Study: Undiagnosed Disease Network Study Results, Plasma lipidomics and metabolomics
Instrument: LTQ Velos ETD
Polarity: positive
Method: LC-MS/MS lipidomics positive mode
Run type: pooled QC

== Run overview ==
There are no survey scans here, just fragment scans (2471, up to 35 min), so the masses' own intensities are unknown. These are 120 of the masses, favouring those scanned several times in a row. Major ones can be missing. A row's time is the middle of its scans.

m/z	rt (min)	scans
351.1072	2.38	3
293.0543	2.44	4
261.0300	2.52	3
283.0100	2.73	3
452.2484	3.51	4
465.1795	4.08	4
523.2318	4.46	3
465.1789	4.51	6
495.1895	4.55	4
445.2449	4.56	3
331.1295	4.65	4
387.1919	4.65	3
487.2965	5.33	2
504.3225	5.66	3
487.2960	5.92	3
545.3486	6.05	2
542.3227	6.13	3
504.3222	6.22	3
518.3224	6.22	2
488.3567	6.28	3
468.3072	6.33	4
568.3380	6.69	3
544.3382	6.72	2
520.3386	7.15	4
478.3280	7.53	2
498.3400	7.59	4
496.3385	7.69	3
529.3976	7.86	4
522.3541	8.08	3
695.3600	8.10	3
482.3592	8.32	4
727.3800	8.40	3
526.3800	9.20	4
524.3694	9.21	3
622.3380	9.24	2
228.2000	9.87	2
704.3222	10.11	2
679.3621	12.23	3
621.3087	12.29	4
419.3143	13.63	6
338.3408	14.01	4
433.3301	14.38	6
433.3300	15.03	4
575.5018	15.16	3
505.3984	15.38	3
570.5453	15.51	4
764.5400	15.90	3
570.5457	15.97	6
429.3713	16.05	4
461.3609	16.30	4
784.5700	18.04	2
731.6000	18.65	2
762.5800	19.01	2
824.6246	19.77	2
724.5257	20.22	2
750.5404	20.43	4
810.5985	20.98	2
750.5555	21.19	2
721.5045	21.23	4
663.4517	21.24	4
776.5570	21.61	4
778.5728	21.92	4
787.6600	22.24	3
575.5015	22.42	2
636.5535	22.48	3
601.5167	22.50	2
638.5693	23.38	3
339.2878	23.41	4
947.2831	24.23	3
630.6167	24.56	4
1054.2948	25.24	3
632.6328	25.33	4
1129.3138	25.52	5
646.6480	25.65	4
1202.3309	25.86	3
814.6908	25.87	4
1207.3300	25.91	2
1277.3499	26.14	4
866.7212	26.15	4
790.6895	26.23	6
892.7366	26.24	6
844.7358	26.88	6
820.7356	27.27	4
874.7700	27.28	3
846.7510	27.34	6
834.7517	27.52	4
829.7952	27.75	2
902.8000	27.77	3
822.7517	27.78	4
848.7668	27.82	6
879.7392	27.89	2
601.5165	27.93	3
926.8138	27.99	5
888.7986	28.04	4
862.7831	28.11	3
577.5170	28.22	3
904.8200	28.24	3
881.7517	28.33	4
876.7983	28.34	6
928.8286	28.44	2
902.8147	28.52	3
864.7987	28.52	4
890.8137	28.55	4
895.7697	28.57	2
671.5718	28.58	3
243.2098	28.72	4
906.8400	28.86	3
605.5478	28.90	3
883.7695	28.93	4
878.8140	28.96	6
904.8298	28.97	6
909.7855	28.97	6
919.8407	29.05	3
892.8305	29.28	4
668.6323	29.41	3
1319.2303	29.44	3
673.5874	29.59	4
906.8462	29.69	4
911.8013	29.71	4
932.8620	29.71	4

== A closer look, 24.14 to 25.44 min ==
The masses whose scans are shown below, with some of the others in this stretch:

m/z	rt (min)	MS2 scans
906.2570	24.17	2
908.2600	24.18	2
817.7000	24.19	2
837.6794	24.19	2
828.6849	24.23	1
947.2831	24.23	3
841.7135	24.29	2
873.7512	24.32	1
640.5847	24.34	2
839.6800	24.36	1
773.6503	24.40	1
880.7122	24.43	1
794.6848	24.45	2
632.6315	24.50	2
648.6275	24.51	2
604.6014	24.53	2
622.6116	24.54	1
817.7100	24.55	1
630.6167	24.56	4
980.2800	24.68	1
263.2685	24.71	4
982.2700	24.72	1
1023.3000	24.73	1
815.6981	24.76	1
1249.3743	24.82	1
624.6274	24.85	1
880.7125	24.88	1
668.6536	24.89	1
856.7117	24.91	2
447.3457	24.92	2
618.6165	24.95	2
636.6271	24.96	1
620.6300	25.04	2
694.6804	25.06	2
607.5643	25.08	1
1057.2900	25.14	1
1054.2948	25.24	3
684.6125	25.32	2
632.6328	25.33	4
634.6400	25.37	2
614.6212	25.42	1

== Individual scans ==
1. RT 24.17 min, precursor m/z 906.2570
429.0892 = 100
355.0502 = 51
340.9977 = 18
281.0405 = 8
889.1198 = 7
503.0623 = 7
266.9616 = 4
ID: Likely siloxane background ion. Confidence 0.95.

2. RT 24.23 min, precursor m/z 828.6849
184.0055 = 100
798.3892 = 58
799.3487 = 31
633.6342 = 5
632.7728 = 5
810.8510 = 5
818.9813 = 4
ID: Tentative composition C48H95NO7P+. This scan alone may not settle the call.

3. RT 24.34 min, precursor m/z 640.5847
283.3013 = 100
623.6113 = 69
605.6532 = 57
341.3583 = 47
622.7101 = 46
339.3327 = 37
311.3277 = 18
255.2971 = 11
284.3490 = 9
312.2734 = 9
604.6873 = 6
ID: Tentative composition C39H78NO5+. Some main peaks are unassigned, so the spectrum may be mixed.

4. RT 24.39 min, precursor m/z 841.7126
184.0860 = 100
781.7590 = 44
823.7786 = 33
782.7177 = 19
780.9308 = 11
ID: Tentative composition C49H98N2O6P+. This scan alone may not settle the call.

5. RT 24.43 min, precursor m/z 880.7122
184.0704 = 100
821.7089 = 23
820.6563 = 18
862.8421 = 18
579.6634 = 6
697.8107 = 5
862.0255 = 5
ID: Tentative composition C52H99NO7P+.

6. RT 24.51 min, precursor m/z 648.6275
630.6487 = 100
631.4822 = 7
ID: The ion is C42H82NO3+. This scan alone may not settle the call. Some main peaks are unassigned, so the spectrum may be mixed.

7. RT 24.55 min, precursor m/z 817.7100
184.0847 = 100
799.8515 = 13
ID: Likely the lipid SM 42:0;O2 (C47H97N2O6P, [M+H]+). This scan alone may not settle the call. Confidence 0.85.

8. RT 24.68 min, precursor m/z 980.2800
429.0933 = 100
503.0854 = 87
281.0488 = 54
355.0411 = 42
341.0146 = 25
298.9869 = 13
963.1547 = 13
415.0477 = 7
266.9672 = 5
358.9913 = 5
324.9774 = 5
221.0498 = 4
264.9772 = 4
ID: C45H51NNaO22+; most likely C45H51NO22 as [M+Na]+. No structure assigned. This scan alone may not settle the call. Confidence 0.85.
Peaks:
429.0933 = C23H18NaO7+
415.0477 = C14H16NaO13+
355.0411 = C16H12NaO8+
341.0146 = C14H8NNaO8+•
281.0488 = C9H13O10+

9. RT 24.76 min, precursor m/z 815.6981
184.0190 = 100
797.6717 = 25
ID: Tentative composition C47H96N2O6P+.

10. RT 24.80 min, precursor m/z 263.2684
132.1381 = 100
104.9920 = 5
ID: Tentative composition C14H35N2O2+. Confidence 0.74.
Peaks:
132.1381 = C7H18NO+

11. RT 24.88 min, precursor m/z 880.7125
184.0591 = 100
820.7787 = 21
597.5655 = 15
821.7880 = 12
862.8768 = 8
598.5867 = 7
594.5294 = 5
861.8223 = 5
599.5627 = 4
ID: Likely the lipid PC O-44:4 (C52H98NO7P, [M+H]+). This scan alone may not settle the call. Confidence 0.81.
Peaks:
184.0591 = C8H10NO4+

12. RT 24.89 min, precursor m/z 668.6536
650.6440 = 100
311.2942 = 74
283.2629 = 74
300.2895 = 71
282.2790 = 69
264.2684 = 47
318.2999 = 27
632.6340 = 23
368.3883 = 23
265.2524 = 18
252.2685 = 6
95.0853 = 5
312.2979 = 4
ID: Likely the lipid Cer 42:0;O3 (C42H85NO4, [M+H]+). Confidence 0.75.
Peaks:
650.6440 = C42H84NO3+ loss of H2O
632.6340 = C42H82NO2+ loss of 2 H2O
368.3883 = C24H50NO+
318.2999 = C18H40NO3+
311.2942 = C20H39O2+
300.2895 = C18H38NO2+
283.2629 = C18H35O2+
282.2790 = C18H36NO+
265.2524 = C18H33O+
264.2684 = C18H34N+
252.2685 = C17H34N+
95.0853 = C7H11+

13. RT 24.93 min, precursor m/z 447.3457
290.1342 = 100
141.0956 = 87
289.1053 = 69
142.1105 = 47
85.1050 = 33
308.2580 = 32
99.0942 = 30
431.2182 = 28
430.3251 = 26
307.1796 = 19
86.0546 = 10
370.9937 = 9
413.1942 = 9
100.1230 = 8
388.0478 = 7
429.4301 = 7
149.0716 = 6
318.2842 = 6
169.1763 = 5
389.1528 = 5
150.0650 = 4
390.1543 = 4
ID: Tentative composition C28H47O4+. This scan alone may not settle the call. Some main peaks are unassigned, so the spectrum may be mixed.

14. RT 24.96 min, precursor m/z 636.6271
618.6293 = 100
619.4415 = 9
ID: The ion is C41H82NO3+. This scan alone may not settle the call. Some main peaks are unassigned, so the spectrum may be mixed.

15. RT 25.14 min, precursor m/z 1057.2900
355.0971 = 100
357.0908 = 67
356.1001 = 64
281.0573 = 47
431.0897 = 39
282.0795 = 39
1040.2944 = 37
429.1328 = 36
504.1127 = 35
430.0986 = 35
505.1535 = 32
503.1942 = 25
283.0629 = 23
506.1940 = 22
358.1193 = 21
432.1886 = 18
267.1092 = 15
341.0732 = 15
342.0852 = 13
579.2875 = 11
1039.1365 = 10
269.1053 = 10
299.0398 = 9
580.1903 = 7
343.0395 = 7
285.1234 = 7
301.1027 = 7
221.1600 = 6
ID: Likely siloxane background ion. This scan alone may not settle the call. Confidence 0.93.

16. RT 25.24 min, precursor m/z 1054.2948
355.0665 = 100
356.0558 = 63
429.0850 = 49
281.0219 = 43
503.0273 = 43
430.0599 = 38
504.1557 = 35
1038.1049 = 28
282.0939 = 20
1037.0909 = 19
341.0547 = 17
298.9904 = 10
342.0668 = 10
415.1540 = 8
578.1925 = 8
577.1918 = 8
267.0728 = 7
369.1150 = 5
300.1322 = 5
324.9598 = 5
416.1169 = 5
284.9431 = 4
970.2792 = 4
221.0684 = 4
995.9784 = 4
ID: Likely siloxane background ion. This scan alone may not settle the call. Confidence 0.93.

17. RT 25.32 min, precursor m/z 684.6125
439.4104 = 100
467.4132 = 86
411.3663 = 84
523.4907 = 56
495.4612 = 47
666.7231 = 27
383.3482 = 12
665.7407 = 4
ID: Tentative composition C41H82NO6+. This scan alone may not settle the call.

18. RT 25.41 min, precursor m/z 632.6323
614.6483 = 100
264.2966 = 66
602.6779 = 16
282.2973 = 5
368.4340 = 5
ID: Tentative composition C42H82NO2+. This scan alone may not settle the call. Some main peaks are unassigned, so the spectrum may be mixed.

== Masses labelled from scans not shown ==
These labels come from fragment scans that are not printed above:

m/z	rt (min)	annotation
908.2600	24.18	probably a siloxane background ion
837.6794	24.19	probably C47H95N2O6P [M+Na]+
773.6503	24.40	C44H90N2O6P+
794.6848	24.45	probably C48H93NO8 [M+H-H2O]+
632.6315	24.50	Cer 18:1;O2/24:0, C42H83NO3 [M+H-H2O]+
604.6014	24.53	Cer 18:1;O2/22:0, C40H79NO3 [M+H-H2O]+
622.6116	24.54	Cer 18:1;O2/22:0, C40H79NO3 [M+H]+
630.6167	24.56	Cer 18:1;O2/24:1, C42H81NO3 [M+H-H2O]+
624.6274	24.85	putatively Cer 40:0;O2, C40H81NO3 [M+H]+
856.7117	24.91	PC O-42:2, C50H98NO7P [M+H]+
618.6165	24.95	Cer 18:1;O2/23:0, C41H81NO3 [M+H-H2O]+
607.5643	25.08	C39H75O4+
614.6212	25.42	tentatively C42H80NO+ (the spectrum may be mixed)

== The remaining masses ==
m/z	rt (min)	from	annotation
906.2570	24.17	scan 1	probably a siloxane background ion
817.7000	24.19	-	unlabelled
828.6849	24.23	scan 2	tentatively C48H95NO7P+
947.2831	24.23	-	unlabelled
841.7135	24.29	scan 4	tentatively C49H98N2O6P+
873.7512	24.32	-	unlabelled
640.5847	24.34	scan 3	tentatively C39H78NO5+ (the spectrum may be mixed)
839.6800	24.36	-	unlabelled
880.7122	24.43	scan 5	tentatively C52H99NO7P+
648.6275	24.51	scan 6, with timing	probably [M+H]+ of the molecule that gives 630.6167 (Cer 18:1;O2/24:1)
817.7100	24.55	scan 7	likely SM 42:0;O2, C47H97N2O6P [M+H]+
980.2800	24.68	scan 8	probably C45H51NO22 [M+Na]+
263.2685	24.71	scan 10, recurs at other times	tentatively C14H35N2O2+ (perhaps background, or a peak's tail)
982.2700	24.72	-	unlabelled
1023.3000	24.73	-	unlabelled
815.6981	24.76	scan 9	tentatively C47H96N2O6P+
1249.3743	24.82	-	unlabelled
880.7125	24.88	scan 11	likely PC O-44:4, C52H98NO7P [M+H]+
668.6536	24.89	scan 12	likely Cer 42:0;O3, C42H85NO4 [M+H]+
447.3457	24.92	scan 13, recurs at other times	tentatively C28H47O4+ (the spectrum may be mixed) (perhaps background, or a peak's tail)
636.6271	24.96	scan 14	probably C41H82NO3+ (the spectrum may be mixed)
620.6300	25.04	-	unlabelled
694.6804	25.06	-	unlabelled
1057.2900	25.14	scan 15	probably a siloxane background ion
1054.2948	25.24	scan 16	probably a siloxane background ion
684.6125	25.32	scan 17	tentatively C41H82NO6+
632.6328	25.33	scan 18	tentatively C42H82NO2+ (the spectrum may be mixed)
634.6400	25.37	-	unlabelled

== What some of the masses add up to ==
- At 24.56 min, 2 masses probably come from one molecule, Cer 18:1;O2/24:1 (C42H81NO3): 630.6167 [M+H-H2O]+ and 648.6275 [M+H]+.